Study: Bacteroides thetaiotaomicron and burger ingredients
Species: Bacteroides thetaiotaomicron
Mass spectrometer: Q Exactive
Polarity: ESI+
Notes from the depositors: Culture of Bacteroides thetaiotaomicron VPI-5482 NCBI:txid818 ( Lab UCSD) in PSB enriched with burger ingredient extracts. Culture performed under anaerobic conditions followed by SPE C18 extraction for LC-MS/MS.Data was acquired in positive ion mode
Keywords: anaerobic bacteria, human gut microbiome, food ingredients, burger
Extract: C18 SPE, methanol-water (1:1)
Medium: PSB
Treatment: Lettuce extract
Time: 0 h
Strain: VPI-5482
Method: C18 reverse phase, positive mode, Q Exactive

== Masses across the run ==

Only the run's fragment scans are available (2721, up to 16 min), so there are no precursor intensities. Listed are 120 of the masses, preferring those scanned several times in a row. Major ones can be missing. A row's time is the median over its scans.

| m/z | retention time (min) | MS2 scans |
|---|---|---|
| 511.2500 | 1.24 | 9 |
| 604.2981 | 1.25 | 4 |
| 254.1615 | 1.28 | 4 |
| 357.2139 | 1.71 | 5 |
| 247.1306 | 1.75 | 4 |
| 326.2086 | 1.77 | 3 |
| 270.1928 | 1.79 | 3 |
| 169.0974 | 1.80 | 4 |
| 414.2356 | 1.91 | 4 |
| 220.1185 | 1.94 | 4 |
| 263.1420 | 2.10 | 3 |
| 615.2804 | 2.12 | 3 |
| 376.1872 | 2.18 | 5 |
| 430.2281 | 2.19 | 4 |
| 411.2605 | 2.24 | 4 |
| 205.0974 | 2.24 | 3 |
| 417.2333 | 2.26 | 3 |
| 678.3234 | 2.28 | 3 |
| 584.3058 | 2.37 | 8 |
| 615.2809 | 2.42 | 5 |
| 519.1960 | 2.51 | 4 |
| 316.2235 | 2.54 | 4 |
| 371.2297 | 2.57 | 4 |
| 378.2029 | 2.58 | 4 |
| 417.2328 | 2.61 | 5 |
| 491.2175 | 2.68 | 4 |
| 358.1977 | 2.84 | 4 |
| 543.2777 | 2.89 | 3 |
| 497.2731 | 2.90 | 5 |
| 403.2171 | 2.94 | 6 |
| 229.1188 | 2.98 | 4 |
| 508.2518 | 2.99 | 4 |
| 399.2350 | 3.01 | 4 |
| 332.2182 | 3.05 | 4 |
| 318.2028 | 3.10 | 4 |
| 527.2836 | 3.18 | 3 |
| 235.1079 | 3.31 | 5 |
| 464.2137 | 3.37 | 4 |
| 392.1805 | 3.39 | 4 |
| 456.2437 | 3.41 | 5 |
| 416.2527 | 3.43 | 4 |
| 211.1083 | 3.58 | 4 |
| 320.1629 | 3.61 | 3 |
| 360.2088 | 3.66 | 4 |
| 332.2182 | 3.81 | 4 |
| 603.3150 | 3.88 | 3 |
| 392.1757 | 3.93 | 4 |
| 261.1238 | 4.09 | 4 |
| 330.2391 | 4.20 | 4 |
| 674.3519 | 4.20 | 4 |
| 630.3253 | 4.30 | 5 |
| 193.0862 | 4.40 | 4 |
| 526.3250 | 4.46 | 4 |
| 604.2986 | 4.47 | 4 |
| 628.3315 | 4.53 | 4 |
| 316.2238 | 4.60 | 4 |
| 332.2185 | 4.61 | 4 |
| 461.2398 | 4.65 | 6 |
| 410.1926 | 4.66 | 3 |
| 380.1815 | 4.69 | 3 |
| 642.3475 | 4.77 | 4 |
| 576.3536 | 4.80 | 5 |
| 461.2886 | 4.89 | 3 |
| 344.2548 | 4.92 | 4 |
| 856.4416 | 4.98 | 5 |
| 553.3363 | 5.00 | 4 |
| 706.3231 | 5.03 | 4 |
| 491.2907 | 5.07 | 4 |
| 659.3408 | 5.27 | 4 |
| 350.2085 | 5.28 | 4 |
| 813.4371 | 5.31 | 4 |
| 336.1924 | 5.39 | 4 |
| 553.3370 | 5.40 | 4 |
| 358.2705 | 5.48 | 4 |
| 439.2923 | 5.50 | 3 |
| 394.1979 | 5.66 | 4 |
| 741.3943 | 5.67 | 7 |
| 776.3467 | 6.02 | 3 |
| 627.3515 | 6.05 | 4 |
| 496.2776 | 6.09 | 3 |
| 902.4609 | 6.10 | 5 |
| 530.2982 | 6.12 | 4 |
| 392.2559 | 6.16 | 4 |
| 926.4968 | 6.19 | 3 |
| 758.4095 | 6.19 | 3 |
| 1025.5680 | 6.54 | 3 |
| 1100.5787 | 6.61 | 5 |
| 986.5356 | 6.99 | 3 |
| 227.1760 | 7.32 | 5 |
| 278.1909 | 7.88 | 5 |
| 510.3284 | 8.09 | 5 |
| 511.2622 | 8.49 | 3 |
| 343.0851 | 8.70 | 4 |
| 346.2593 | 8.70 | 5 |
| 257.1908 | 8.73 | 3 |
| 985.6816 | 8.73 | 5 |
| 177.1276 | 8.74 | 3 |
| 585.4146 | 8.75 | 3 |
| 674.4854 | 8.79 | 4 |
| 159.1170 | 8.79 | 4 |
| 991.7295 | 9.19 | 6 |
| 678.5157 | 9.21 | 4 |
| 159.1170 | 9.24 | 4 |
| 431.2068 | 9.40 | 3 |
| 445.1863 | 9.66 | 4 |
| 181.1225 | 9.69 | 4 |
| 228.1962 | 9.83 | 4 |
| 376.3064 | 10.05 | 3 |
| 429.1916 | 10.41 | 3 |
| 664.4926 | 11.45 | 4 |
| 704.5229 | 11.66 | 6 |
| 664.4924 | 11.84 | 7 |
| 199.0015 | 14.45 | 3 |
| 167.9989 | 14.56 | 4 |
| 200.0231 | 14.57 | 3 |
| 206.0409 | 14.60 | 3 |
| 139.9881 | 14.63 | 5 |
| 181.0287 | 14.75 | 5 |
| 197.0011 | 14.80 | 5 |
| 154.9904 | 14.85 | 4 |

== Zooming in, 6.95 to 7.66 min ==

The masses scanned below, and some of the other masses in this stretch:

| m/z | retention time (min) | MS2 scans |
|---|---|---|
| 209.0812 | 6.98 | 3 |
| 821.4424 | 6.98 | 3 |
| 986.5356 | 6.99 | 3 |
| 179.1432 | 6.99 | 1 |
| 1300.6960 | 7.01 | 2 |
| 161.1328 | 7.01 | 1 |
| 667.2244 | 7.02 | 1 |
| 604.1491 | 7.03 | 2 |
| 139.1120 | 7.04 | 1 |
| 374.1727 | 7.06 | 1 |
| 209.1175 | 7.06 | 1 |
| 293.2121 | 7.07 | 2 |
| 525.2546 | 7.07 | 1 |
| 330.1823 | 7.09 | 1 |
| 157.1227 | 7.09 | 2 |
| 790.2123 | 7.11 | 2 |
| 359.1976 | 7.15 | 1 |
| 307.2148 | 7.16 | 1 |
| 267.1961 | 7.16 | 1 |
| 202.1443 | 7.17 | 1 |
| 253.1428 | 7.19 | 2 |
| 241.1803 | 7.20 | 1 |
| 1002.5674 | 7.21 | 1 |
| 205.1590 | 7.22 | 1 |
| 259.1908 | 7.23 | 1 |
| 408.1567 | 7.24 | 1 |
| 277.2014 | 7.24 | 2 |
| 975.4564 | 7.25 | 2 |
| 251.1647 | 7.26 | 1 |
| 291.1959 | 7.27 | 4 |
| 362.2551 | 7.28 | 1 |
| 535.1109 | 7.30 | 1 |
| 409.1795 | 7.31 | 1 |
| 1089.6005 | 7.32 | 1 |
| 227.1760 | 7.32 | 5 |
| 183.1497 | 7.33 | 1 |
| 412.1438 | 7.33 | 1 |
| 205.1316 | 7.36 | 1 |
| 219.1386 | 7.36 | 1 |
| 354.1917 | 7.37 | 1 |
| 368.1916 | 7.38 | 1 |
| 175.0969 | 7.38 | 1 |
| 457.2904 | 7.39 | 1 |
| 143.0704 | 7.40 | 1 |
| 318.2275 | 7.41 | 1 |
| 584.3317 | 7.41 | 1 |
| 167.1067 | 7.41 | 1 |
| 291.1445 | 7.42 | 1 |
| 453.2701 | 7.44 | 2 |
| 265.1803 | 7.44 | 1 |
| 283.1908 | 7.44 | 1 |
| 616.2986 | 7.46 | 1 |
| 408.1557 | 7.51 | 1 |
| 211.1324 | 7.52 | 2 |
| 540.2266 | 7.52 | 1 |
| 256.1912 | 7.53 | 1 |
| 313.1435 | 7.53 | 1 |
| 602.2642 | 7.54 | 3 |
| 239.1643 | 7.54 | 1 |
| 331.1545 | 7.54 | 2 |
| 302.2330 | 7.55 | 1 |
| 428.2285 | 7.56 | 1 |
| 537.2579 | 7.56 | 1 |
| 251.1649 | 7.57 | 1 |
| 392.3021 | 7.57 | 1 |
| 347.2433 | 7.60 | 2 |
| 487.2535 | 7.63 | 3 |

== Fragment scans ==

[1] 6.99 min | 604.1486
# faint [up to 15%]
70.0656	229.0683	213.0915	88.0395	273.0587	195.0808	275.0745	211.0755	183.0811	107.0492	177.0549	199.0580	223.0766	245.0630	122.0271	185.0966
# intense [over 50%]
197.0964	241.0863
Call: Formula candidates: C28H30NO12S+, score 0.72. Under C28H30NO12S+: assigned ions: 275.0745 C15H15O3S+, 273.0587 C15H13O3S+, 245.0630 C14H13O2S+, 241.0863 C15H13O3+, 229.0683 C14H13OS+, 223.0766 C15H11O2+, 213.0915 C14H13O2+, 211.0755 C14H11O2+, 199.0580 C13H11S+, 197.0964 C14H13O+, 195.0808 C14H11O+, 185.0966 C13H13O+, 183.0811 C13H11O+, 177.0549 C10H9O3+, 122.0271 C3H8NO2S+, 107.0492 C7H7O+, 88.0395 C3H6NO2+, 70.0656 C4H8N+. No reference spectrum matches.

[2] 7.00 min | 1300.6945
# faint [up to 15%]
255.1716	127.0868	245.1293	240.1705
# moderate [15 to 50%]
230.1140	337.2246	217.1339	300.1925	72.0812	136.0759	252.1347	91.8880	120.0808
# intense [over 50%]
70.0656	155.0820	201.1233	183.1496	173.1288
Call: Best ion formula, uncertain: C64H94N13O16+.
Peak formulas, by exact mass:
  337.2246: C17H29N4O3+
  255.1716: C13H23N2O3+
  252.1347: C12H18N3O3+
  245.1293: C14H17N2O2+
  240.1705: C12H22N3O2+
  230.1140: C9H16N3O4+
  217.1339: C13H17N2O+
  201.1233: C9H17N2O3+
  183.1496: C10H19N2O+
  173.1288: C8H17N2O2+
  155.0820: C7H11N2O2+
  136.0759: C8H10NO+
  127.0868: C6H11N2O+
  120.0808: C8H10N+
  72.0812: C4H10N+
  70.0656: C4H8N+

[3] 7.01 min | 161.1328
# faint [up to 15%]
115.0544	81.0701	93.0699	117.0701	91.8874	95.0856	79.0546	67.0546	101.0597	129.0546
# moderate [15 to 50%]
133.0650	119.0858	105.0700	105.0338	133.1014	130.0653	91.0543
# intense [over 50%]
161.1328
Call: The ion is C12H17+. Possibly formed in the source.
Peak formulas, by exact mass:
  161.1328: precursor
  133.1014: C10H13+ loss of C2H4
  119.0858: C9H11+ loss of C3H6
  117.0701: C9H9+ loss of C3H8
  105.0700: C8H9+ loss of C4H8
  95.0856: C7H11+ loss of C5H6
  93.0699: C7H9+ loss of C5H8
  91.0543: C7H7+ loss of C5H10
  81.0701: C6H9+ loss of C6H8
  79.0546: C6H7+ loss of C6H10
  67.0546: C5H7+ loss of C7H10

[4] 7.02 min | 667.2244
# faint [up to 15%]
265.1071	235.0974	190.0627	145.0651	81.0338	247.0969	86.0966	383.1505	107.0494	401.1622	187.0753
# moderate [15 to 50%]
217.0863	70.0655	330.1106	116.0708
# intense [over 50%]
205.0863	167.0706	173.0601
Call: Low-mass fragments fit 116.0708 C5H10NO2+, 107.0494 C7H7O+, 86.0966 C5H12N+, 81.0338 C5H5O+, 70.0655 C4H8N+. Often a marker: 70.0655 (proline immonium); isomers are possible. No confident formula. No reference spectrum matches.

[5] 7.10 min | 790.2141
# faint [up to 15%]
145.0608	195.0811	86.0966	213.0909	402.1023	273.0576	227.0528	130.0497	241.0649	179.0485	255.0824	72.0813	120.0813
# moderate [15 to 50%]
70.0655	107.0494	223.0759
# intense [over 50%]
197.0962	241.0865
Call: Low-mass fragments fit 145.0608 C5H9N2O3+, 130.0497 C5H8NO3+, 107.0494 C7H7O+, 86.0966 C5H12N+, 70.0655 C4H8N+. Often a marker: 70.0655 (proline immonium); isomers are possible. No confident formula. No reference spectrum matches.

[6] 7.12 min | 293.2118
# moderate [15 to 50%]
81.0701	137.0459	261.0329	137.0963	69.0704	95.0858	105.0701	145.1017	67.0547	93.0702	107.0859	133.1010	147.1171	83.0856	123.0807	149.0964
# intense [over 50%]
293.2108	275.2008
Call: Mass differences fit H2O to 275.2008. Low-mass fragments fit 149.0964 C10H13O+, 147.1171 C11H15+, 145.1017 C11H13+, 137.0963 C9H13O+, 133.1010 C10H13+, 123.0807 C8H11O+, 107.0859 C8H11+, 105.0701 C8H9+, 95.0858 C7H11+, 93.0702 C7H9+, 83.0856 C6H11+, 81.0701 C6H9+, 69.0704 C5H9+, 67.0547 C5H7+. No confident formula. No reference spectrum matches.

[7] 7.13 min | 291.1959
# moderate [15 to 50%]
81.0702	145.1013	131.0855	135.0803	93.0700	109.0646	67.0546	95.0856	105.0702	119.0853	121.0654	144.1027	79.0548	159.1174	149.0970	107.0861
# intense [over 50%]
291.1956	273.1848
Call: Mass differences fit H2O to 273.1848. Low-mass fragments fit 159.1174 C12H15+, 145.1013 C11H13+, 135.0803 C9H11O+, 131.0855 C10H11+, 121.0654 C8H9O+, 119.0853 C9H11+, 109.0646 C7H9O+, 107.0861 C8H11+, 105.0702 C8H9+, 95.0856 C7H11+, 93.0700 C7H9+, 81.0702 C6H9+, 79.0548 C6H7+, 67.0546 C5H7+. No confident formula. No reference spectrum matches.

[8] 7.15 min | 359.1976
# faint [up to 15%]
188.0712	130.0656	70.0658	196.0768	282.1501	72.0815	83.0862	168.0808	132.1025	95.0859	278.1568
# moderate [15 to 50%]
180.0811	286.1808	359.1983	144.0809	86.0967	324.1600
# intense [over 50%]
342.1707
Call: Likely formula C20H26N2O4 ([M+H]+, ion C20H27N2O4+).
Possible structures for C20H26N2O4 [M+H]+ (probability):
  O=C(O)CCCCCCCC1NC(C(=O)O)Cc2c1[nH]c1ccccc21 (in silico) (0.15)
  other (0.85)
Peak formulas, by exact mass:
  359.1983: precursor
  342.1707: C20H24NO4+ loss of NH3
  324.1600: C20H22NO3+ loss of H2O + NH3
  286.1808: C18H24NO2+ loss of C2H3NO2
  282.1501: C18H20NO2+ loss of C2H7NO2
  196.0768: C13H10NO+
  188.0712: C11H10NO2+
  180.0811: C13H10N+
  168.0808: C12H10N+
  144.0809: C10H10N+
  132.1025: C6H14NO2+
  130.0656: C9H8N+
  95.0859: C7H11+
  86.0967: C5H12N+
  83.0862: C6H11+
  72.0815: C4H10N+
  70.0658: C4H8N+

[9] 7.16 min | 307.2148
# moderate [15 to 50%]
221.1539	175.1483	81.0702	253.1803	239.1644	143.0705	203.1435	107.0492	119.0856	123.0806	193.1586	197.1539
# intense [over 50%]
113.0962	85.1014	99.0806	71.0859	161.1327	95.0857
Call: Low-mass fragments fit 161.1327 C12H17+, 119.0856 C9H11+, 113.0962 C7H13O+, 107.0492 C7H7O+, 99.0806 C6H11O+, 95.0857 C7H11+, 85.1014 C6H13+, 81.0702 C6H9+, 71.0859 C5H11+. Formula candidates: C14H32N2O3P+, score 0.31. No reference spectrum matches.

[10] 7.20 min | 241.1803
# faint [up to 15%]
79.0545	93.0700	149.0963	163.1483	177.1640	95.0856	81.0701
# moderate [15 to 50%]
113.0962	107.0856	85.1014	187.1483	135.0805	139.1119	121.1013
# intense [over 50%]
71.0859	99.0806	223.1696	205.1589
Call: Tentatively the lipid FA 14:2;O (C14H24O3, [M+H]+).
Peak formulas, by exact mass:
  223.1696: C14H23O2+ loss of H2O
  205.1589: C14H21O+ loss of 2 H2O
  187.1483: C14H19+ loss of 3 H2O
  177.1640: C13H21+ loss of CH2O2 + H2O
  163.1483: C12H19+ loss of C2H6O3
  139.1119: C9H15O+
  121.1013: C9H13+
  113.0962: C7H13O+
  107.0856: C8H11+
  99.0806: C6H11O+
  95.0856: C7H11+
  93.0700: C7H9+
  85.1014: C6H13+
  81.0701: C6H9+
  79.0545: C6H7+
  71.0859: C5H11+

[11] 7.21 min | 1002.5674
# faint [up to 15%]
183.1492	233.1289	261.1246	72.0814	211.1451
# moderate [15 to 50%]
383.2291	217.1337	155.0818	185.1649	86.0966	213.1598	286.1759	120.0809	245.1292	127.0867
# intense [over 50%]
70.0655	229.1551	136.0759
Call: Best ion formula, uncertain: C52H76N9O11+.
Peak formulas, by exact mass:
  286.1759: C13H24N3O4+
  261.1246: C14H17N2O3+
  245.1292: C14H17N2O2+
  233.1289: C13H17N2O2+
  229.1551: C11H21N2O3+
  217.1337: C13H17N2O+
  213.1598: C11H21N2O2+
  211.1451: C11H19N2O2+
  185.1649: C10H21N2O+
  183.1492: C10H19N2O+
  155.0818: C7H11N2O2+
  136.0759: C8H10NO+
  127.0867: C6H11N2O+
  120.0809: C8H10N+
  86.0966: C5H12N+
  72.0814: C4H10N+
  70.0655: C4H8N+

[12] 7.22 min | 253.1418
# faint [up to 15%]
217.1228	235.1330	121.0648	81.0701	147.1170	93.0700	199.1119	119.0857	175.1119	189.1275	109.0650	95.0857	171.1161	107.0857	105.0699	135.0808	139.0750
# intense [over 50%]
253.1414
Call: Best ion formula, uncertain: C12H22NaO4+. This spectrum alone may not be enough to confirm it.
Peak formulas, by exact mass:
  253.1414: precursor
  175.1119: C12H15O+
  147.1170: C11H15+
  139.0750: C8H11O2+
  135.0808: C9H11O+
  121.0648: C8H9O+
  119.0857: C9H11+
  109.0650: C7H9O+
  107.0857: C8H11+
  105.0699: C8H9+
  95.0857: C7H11+
  93.0700: C7H9+
  81.0701: C6H9+

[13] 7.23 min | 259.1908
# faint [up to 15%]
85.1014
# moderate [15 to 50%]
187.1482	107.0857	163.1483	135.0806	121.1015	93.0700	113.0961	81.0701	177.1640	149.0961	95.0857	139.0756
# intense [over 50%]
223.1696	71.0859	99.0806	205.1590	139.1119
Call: Tentatively the lipid FA 14:1;O2 (C14H26O4, [M+H]+).
Peak formulas, by exact mass:
  223.1696: C14H23O2+ loss of 2 H2O
  205.1590: C14H21O+ loss of 3 H2O
  187.1482: C14H19+
  177.1640: C13H21+
  163.1483: C12H19+
  139.1119: C9H15O+
  139.0756: C8H11O2+
  135.0806: C9H11O+
  121.1015: C9H13+
  113.0961: C7H13O+
  107.0857: C8H11+
  99.0806: C6H11O+
  95.0857: C7H11+
  93.0700: C7H9+
  85.1014: C6H13+
  81.0701: C6H9+
  71.0859: C5H11+

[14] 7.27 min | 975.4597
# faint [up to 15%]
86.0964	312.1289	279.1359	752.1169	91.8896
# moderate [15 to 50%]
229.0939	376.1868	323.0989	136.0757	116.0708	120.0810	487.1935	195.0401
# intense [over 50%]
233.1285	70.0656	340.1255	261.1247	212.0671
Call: Likely formula C47H62N10O13 ([M+H]+, ion C47H63N10O13+). Class: Polypeptides.
Peak formulas, by exact mass:
  376.1868: C19H26N3O5+
  312.1289: C11H22NO9+
  279.1359: C15H15N6+
  261.1247: C14H17N2O3+
  233.1285: C13H17N2O2+
  212.0671: C8H10N3O4+
  195.0401: C8H7N2O4+
  136.0757: C8H10NO+
  120.0810: C8H10N+
  116.0708: C5H10NO2+
  86.0964: C5H12N+
  70.0656: C4H8N+

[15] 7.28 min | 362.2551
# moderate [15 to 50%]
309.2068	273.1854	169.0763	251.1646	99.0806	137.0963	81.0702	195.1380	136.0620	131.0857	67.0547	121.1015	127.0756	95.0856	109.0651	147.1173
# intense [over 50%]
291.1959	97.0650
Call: Likely formula C18H32O6 ([M+NH4]+, ion C18H36NO6+).
Possible structures for C18H32O6 [M+NH4]+ (probability):
  delta10-13-PhytoF, CCC1OC(C(O)C=CC(O)CCCCCCCC(=O)O)CC1O (0.06)
  delta14-10-PhytoF, CCC(O)C=CC1OC(C(O)CCCCCCCC(=O)O)CC1O (0.06)
  delta14-9-PhytoF, CCC(O)C=CC(O)C1CC(O)C(CCCCCCCC(=O)O)O1 (0.05)
  FA 18:2+4O, CCC(O)C1CC(O)C(C=CC(O)CCCCCCCC(=O)O)O1 (0.04)
  other (0.79)
Peak formulas, by exact mass:
  309.2068: C18H29O4+ loss of 2 H2O + NH3
  291.1959: C18H27O3+
  273.1854: C18H25O2+
  251.1646: C15H23O3+
  195.1380: C12H19O2+
  147.1173: C11H15+
  137.0963: C9H13O+
  131.0857: C10H11+
  127.0756: C7H11O2+
  121.1015: C9H13+
  109.0651: C7H9O+
  99.0806: C6H11O+
  97.0650: C6H9O+
  95.0856: C7H11+
  81.0702: C6H9+
  67.0547: C5H7+

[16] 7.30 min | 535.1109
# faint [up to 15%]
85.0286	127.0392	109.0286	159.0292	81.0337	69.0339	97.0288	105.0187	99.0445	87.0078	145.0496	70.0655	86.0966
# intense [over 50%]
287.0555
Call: Likely UNII-Y21Y84KXUM, O=C(O)CC(=O)OCC1OC(Oc2c(-c3ccc(O)cc3)oc3cc(O)cc(O)c3c2=O)C(O)C(O)C1O or a close isomer (C24H22O14, [M+H]+). Class: Flavonoids.
Peak formulas, by exact mass:
  287.0555: C15H11O6+
  159.0292: C6H7O5+
  127.0392: C6H7O3+
  109.0286: C6H5O2+
  105.0187: C3H5O4+
  97.0288: C5H5O2+
  85.0286: C4H5O2+
  81.0337: C5H5O+
  69.0339: C4H5O+

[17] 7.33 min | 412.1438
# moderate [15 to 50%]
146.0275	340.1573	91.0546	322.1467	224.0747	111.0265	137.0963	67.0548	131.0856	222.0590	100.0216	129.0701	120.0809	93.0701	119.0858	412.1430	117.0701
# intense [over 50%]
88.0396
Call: Low-mass fragments fit 137.0963 C9H13O+, 131.0856 C10H11+, 129.0701 C10H9+, 120.0809 C8H10N+, 119.0858 C9H11+, 117.0701 C9H9+, 93.0701 C7H9+, 91.0546 C7H7+, 88.0396 C3H6NO2+, 67.0548 C5H7+. Often a marker: 120.0809 (phenylalanine immonium), 91.0546 (benzyl or tropylium); isomers are possible. Formula candidates: C19H26NO7S+, score 0.31. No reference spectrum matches.

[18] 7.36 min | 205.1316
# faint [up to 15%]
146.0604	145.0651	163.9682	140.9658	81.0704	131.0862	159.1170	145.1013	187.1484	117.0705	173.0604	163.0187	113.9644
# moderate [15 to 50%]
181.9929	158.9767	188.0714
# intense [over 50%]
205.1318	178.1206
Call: Best ion formula, uncertain: C10H18N2NaO+.

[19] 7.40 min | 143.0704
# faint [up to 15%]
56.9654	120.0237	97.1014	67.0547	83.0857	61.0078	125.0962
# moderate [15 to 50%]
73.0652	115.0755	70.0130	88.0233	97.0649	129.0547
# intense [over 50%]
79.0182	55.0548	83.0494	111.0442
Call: The ion is C7H11O3+. Possibly formed in the source.
Peak formulas, by exact mass:
  129.0547: C6H9O3+ loss of CH2
  115.0755: C6H11O2+ loss of CO
  111.0442: C6H7O2+ loss of CH4O
  97.0649: C6H9O+ loss of CH2O2
  83.0494: C5H7O+ loss of C2H4O2
  79.0182: C5H3O+
  73.0652: C4H9O+ loss of C3H2O2
  55.0548: C4H7+ loss of C3H4O3

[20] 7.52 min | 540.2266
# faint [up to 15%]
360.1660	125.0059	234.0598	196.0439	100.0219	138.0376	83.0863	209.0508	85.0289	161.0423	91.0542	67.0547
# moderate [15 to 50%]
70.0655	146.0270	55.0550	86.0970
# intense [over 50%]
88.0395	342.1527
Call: Low-mass fragments fit 91.0542 C7H7+, 88.0395 C3H6NO2+, 86.0970 C5H12N+, 85.0289 C4H5O2+, 70.0655 C4H8N+, 67.0547 C5H7+. Often a marker: 86.0970 (leucine or isoleucine immonium), 70.0655 (proline immonium); isomers are possible. Formula candidates: C26H38NO9S+, score 0.42. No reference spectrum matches.

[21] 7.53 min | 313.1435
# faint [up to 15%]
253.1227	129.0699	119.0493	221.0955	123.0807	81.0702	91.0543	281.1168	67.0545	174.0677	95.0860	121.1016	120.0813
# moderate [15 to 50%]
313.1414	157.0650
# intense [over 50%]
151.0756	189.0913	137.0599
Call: The ion is C19H21O4+.
Peak formulas, by exact mass:
  313.1414: precursor
  281.1168: C18H17O3+ loss of CH4O
  253.1227: C17H17O2+ loss of C2H4O2
  221.0955: C16H13O+ loss of C3H8O3
  189.0913: C12H13O2+
  157.0650: C11H9O+
  151.0756: C9H11O2+
  137.0599: C8H9O2+
  129.0699: C10H9+
  123.0807: C8H11O+
  121.1016: C9H13+
  119.0493: C8H7O+
  95.0860: C7H11+
  91.0543: C7H7+
  81.0702: C6H9+
  67.0545: C5H7+

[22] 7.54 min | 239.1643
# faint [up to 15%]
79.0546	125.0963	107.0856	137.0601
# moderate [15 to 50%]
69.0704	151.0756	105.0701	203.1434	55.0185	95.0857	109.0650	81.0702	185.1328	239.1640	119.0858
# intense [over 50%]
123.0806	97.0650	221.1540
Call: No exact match. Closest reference: 5-hydroxyculmorin, CC1(C)C(O)CCC2(C)C3C(O)CC2(C)C(O)C31 ([M+H-H2O]+ 237.1849), shifted by +1.9793 (+O -CH2). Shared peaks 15, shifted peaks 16. That gives C14H23O3+. The link is tentative.
Peak formulas, by exact mass:
  239.1640: precursor
  221.1540: C14H21O2+ loss of H2O
  203.1434: C14H19O+ loss of 2 H2O
  151.0756: C9H11O2+ loss of C5H12O
  137.0601: C8H9O2+
  125.0963: C8H13O+
  123.0806: C8H11O+
  119.0858: C9H11+
  109.0650: C7H9O+
  107.0856: C8H11+
  105.0701: C8H9+
  97.0650: C6H9O+
  95.0857: C7H11+
  81.0702: C6H9+
  79.0546: C6H7+
  69.0704: C5H9+

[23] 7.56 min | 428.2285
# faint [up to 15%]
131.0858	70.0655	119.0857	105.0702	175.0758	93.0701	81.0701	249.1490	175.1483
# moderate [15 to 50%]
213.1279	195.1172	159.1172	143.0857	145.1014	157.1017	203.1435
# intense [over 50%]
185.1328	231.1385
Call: Likely formula C21H30O8 ([M+NH4]+, ion C21H34NO8+). Class: Prenol lipids.
Peak formulas, by exact mass:
  249.1490: C15H21O3+
  231.1385: C15H19O2+
  213.1279: C15H17O+
  203.1435: C14H19O+
  195.1172: C15H15+
  185.1328: C14H17+
  175.1483: C13H19+
  175.0758: C11H11O2+
  159.1172: C12H15+
  157.1017: C12H13+
  145.1014: C11H13+
  143.0857: C11H11+
  131.0858: C10H11+
  119.0857: C9H11+
  105.0702: C8H9+
  93.0701: C7H9+
  81.0701: C6H9+

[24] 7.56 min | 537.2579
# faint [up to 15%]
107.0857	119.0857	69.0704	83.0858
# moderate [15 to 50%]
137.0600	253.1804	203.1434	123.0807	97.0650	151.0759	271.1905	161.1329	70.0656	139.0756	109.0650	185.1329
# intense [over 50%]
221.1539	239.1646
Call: Low-mass fragments fit 161.1329 C12H17+, 151.0759 C9H11O2+, 137.0600 C8H9O2+, 123.0807 C8H11O+, 119.0857 C9H11+, 109.0650 C7H9O+, 107.0857 C8H11+, 97.0650 C6H9O+, 83.0858 C6H11+, 70.0656 C4H8N+, 69.0704 C5H9+. Often a marker: 70.0656 (proline immonium); isomers are possible. Formula candidates: C28H38N2NaO7+, score 0.18. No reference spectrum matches.

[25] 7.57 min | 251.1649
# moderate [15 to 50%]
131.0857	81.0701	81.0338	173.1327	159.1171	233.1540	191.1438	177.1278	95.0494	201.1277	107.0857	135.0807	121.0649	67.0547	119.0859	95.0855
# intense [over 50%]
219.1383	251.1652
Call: Likely formula C15H22O3 ([M+H]+, ion C15H23O3+).
Peak formulas, by exact mass:
  251.1652: precursor
  233.1540: C15H21O2+ loss of H2O
  219.1383: C14H19O2+ loss of CH4O
  201.1277: C14H17O+
  191.1438: C13H19O+ loss of C2H4O2
  177.1278: C12H17O+ loss of C3H6O2
  173.1327: C13H17+ loss of C2H6O3
  159.1171: C12H15+ loss of C3H8O3
  135.0807: C9H11O+
  131.0857: C10H11+
  121.0649: C8H9O+
  119.0859: C9H11+
  107.0857: C8H11+
  95.0855: C7H11+
  95.0494: C6H7O+
  81.0701: C6H9+
  81.0338: C5H5O+
  67.0547: C5H7+

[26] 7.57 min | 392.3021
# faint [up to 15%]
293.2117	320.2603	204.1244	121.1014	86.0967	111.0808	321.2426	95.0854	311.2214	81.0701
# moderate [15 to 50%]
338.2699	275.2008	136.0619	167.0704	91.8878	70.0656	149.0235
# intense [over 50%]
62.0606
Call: Mass differences fit 3 H2O to 338.2699. Low-mass fragments fit 136.0619 C5H6N5+, 121.1014 C9H13+, 111.0808 C7H11O+, 95.0854 C7H11+, 86.0967 C5H12N+, 81.0701 C6H9+, 70.0656 C4H8N+, 62.0606 C2H8NO+. Often a marker: 136.0619 (protonated adenine), 70.0656 (proline immonium); isomers are possible. Formula candidates: C20H42NO6+, score 0.12. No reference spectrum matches.

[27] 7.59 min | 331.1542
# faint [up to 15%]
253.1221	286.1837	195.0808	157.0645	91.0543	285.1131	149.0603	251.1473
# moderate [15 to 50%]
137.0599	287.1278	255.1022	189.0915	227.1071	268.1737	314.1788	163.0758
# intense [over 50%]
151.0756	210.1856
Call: Likely formula C19H22O5 ([M+H]+, ion C19H23O5+).
Peak formulas, by exact mass:
  287.1278: C17H19O4+ loss of C2H4O
  285.1131: C17H17O4+ loss of C2H6O
  255.1022: C16H15O3+ loss of C3H8O2
  253.1221: C17H17O2+ loss of C2H6O3
  227.1071: C15H15O2+
  195.0808: C14H11O+
  189.0915: C12H13O2+
  163.0758: C10H11O2+
  157.0645: C11H9O+
  151.0756: C9H11O2+
  149.0603: C9H9O2+
  137.0599: C8H9O2+
  91.0543: C7H7+

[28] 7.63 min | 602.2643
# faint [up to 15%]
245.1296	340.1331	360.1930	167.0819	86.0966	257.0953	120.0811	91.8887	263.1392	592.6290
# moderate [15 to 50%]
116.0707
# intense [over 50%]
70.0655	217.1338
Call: Likely formula C29H39N5O7S ([M+H]+, ion C29H40N5O7S+). Class: Polypeptides.
Possible structures for C29H39N5O7S [M+H]+ (probability):
  CSCCC(NC(=O)C1CCC(=O)N1)C(=O)N1CCCC1C(=O)NC(Cc1ccccc1)C(=O)N1CCCC1C(=O)O (in silico) (0.21)
  other (0.79)
Peak formulas, by exact mass:
  340.1331: C15H22N3O4S+
  245.1296: C14H17N2O2+
  217.1338: C13H17N2O+
  167.0819: C8H11N2O2+
  116.0707: C5H10NO2+
  86.0966: C5H12N+
  70.0655: C4H8N+

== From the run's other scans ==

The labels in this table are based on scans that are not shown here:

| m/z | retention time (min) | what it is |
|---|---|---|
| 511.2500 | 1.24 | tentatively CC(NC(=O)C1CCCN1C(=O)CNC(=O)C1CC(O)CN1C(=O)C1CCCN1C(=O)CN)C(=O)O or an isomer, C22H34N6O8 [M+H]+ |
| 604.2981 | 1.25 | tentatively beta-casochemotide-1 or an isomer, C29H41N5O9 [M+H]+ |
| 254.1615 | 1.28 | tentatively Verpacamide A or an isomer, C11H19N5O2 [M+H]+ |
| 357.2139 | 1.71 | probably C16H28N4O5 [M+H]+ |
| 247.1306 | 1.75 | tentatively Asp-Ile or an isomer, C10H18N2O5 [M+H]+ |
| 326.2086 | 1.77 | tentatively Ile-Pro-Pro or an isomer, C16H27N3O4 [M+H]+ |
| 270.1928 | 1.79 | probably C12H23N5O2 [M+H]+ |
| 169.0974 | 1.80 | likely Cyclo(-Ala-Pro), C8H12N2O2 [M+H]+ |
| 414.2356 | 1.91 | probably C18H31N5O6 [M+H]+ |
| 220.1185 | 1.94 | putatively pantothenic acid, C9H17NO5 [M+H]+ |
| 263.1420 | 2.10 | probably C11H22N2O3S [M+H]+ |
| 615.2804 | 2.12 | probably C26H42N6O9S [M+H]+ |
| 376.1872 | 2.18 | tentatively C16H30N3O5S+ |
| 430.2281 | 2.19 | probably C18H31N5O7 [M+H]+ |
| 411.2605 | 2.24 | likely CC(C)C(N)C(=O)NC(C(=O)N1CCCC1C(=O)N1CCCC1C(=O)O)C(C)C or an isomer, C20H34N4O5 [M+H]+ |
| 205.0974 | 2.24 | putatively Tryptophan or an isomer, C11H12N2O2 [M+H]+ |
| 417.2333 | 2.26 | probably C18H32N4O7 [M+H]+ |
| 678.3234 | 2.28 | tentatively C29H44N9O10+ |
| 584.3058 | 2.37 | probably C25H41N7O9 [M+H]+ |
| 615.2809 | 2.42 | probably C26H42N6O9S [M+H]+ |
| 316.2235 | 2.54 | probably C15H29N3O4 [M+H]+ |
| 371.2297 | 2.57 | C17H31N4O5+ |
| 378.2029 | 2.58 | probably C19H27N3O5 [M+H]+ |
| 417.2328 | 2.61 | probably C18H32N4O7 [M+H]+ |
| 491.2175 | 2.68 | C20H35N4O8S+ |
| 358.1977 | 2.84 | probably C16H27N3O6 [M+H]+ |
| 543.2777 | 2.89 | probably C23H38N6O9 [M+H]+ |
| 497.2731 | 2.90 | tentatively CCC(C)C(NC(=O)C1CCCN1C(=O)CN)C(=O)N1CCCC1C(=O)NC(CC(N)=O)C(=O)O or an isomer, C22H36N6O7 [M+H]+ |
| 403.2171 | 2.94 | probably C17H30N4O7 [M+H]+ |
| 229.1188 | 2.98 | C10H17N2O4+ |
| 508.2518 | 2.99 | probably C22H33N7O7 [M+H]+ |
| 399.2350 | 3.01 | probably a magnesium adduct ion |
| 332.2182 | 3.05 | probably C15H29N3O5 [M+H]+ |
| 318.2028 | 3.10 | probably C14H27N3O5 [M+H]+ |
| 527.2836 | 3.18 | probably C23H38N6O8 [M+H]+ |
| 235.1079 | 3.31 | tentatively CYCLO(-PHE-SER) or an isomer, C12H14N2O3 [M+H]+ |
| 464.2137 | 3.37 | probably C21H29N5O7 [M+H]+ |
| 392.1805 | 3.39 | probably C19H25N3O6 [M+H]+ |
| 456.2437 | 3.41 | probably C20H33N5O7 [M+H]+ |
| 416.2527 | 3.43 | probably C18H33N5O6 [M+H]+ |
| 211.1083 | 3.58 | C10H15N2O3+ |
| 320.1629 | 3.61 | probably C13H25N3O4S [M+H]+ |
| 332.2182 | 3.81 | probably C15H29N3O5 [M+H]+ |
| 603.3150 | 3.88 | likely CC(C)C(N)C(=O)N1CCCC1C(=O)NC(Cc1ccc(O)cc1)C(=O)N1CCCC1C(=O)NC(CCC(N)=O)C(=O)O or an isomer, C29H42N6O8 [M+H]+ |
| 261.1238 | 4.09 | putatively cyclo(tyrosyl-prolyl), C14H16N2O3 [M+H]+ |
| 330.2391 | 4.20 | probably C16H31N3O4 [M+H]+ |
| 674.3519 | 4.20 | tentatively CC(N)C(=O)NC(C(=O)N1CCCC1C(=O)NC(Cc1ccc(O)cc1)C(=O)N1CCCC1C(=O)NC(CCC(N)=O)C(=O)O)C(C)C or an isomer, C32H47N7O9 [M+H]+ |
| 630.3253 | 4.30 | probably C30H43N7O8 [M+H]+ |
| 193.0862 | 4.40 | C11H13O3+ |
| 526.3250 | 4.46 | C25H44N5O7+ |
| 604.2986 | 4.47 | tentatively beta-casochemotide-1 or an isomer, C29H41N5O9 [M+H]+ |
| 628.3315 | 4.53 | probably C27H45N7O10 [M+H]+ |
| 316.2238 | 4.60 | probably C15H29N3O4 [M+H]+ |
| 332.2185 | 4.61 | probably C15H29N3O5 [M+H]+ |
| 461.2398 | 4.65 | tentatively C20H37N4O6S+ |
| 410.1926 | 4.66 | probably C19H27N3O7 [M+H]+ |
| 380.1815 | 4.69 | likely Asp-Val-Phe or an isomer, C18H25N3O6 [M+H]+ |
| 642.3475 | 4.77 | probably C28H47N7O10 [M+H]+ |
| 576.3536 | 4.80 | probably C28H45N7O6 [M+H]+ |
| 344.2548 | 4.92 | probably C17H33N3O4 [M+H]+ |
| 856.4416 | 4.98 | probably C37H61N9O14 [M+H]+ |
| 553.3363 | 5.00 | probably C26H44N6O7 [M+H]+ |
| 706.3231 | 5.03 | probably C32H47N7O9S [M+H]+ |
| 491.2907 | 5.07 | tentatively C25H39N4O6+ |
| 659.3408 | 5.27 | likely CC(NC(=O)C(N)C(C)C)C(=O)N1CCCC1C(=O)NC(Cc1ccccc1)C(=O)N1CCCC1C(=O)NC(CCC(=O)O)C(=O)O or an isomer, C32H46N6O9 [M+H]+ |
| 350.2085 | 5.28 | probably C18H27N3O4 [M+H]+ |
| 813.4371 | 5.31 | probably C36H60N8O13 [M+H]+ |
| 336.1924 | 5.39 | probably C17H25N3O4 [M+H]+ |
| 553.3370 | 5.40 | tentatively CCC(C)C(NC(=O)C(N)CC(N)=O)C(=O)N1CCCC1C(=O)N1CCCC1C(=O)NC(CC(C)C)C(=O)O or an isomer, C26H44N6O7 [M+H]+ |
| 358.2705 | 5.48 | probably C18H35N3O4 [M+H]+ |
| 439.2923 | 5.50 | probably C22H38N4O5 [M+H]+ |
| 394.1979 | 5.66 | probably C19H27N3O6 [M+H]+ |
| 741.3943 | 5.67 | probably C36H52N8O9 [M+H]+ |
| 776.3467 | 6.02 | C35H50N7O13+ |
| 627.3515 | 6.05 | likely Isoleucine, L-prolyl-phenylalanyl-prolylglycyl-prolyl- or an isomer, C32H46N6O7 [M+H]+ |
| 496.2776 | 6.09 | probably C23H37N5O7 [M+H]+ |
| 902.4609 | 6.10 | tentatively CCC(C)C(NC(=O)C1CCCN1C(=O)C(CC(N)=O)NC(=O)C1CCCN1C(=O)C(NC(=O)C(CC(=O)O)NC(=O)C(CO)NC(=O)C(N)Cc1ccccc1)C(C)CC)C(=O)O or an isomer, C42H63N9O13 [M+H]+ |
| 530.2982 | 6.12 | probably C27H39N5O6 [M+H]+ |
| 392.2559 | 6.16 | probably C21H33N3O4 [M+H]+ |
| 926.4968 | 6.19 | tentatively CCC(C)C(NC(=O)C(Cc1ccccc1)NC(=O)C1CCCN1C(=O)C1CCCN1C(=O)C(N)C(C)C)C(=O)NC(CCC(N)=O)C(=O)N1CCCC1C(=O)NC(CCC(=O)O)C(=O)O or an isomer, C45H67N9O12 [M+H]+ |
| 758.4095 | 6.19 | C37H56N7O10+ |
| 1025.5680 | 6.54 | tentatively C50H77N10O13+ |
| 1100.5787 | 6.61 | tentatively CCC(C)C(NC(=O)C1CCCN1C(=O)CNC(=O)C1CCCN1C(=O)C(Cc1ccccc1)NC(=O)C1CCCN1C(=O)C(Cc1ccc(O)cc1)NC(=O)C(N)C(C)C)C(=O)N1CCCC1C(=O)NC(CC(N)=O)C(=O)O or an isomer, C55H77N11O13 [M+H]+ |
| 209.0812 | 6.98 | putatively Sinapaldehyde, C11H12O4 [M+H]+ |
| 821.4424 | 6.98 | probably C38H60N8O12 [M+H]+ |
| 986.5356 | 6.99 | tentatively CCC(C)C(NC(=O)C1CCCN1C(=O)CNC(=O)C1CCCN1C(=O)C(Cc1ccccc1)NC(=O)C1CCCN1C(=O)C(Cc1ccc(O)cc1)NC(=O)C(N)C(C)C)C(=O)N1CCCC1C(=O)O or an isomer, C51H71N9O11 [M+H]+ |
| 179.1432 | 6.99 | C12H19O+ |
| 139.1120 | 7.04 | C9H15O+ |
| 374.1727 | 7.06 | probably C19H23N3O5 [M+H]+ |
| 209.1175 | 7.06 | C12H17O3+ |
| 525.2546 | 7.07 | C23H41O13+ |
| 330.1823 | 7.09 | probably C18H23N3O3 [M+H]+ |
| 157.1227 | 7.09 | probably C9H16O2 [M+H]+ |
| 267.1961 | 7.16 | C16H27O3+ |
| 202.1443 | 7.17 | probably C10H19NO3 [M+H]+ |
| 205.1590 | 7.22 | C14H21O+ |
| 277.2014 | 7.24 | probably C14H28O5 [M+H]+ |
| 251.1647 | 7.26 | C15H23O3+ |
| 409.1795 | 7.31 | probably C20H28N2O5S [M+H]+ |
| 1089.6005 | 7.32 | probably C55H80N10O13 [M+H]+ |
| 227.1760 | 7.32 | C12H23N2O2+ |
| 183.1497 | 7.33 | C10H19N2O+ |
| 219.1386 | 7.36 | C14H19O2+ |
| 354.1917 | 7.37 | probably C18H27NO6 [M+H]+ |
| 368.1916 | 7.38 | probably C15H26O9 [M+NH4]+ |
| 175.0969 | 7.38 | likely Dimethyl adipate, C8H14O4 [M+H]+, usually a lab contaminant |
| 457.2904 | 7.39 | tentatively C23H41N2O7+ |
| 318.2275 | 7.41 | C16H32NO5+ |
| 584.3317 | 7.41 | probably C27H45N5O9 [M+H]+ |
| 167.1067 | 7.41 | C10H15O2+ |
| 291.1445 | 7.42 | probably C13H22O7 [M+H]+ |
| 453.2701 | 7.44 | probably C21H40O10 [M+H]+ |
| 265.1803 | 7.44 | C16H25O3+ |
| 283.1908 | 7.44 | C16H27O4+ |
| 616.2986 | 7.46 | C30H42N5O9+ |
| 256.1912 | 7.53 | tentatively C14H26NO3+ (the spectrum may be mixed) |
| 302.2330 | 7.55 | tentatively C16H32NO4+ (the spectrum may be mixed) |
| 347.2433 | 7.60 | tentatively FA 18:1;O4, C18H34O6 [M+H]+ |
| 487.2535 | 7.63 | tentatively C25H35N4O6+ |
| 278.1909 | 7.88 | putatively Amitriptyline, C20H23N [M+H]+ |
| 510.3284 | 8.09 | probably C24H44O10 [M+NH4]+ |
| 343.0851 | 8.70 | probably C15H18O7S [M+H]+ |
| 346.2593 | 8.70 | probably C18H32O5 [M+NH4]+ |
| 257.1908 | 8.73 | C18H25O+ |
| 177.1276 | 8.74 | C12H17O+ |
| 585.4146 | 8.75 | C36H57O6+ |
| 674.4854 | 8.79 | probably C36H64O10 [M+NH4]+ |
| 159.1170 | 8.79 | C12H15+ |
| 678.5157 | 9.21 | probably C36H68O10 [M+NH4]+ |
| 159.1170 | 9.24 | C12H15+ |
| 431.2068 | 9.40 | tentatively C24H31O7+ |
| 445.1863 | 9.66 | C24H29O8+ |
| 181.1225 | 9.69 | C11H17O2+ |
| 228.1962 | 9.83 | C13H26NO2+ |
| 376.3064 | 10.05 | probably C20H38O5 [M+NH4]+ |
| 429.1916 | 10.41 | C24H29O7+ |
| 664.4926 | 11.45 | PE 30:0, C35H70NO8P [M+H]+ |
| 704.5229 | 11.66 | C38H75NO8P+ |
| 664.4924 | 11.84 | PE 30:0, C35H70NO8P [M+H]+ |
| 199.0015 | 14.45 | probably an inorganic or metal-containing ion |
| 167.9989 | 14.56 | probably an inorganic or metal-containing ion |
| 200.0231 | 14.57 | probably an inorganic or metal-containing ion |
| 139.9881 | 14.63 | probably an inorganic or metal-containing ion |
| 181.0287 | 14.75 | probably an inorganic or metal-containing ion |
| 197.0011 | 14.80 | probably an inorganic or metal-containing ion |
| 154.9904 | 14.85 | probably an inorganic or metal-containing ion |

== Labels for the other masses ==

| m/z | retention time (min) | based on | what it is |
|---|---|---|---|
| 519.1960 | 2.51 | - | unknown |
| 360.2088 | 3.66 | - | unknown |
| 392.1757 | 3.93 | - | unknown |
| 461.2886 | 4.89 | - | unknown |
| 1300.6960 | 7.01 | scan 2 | tentatively C64H94N13O16+ |
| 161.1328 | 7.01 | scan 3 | C12H17+ |
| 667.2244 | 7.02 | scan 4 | unknown |
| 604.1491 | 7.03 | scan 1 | unknown |
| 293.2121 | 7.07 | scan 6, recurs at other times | unknown (perhaps background, or a peak's tail) |
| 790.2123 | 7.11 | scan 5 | unknown |
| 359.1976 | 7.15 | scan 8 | probably C20H26N2O4 [M+H]+ |
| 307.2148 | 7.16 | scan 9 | unknown |
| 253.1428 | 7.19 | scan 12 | tentatively C12H22NaO4+ |
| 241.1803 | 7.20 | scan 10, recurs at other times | tentatively FA 14:2;O, C14H24O3 [M+H]+ (perhaps background, or a peak's tail) |
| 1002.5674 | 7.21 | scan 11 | tentatively C52H76N9O11+ |
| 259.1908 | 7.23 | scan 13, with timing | tentatively FA 14:1;O2, C14H26O4 [M+H]+, though it may just be [M+H-H2O]+ of the molecule that gives 277.2014 (C14H28O5) |
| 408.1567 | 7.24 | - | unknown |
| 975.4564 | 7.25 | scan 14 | probably C47H62N10O13 [M+H]+ |
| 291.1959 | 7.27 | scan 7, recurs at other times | unknown (perhaps background, or a peak's tail) |
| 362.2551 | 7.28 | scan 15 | probably C18H32O6 [M+NH4]+ |
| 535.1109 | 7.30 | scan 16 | likely UNII-Y21Y84KXUM or an isomer, C24H22O14 [M+H]+ |
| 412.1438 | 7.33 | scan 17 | unknown |
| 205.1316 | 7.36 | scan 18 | tentatively C10H18N2NaO+ |
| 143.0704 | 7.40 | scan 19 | C7H11O3+ |
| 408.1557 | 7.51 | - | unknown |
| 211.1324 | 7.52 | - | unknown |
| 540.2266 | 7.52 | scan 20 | unknown |
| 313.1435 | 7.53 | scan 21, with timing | probably [M+H-H2O]+ of the molecule that gives 331.1545 (C19H22O5) |
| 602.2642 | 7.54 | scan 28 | probably C29H39N5O7S [M+H]+ |
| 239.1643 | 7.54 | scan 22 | C14H23O3+ |
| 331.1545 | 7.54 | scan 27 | probably C19H22O5 [M+H]+ |
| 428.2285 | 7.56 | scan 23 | probably C21H30O8 [M+NH4]+ |
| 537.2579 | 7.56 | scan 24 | unknown |
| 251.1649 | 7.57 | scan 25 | probably C15H22O3 [M+H]+ |
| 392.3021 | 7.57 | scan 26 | unknown |
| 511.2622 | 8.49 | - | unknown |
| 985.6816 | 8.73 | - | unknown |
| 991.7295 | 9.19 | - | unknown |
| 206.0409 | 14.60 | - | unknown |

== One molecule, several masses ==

- At 7.54 min, 2 masses probably come from one molecule, C19H22O5: 331.1545 [M+H]+ and 313.1435 [M+H-H2O]+.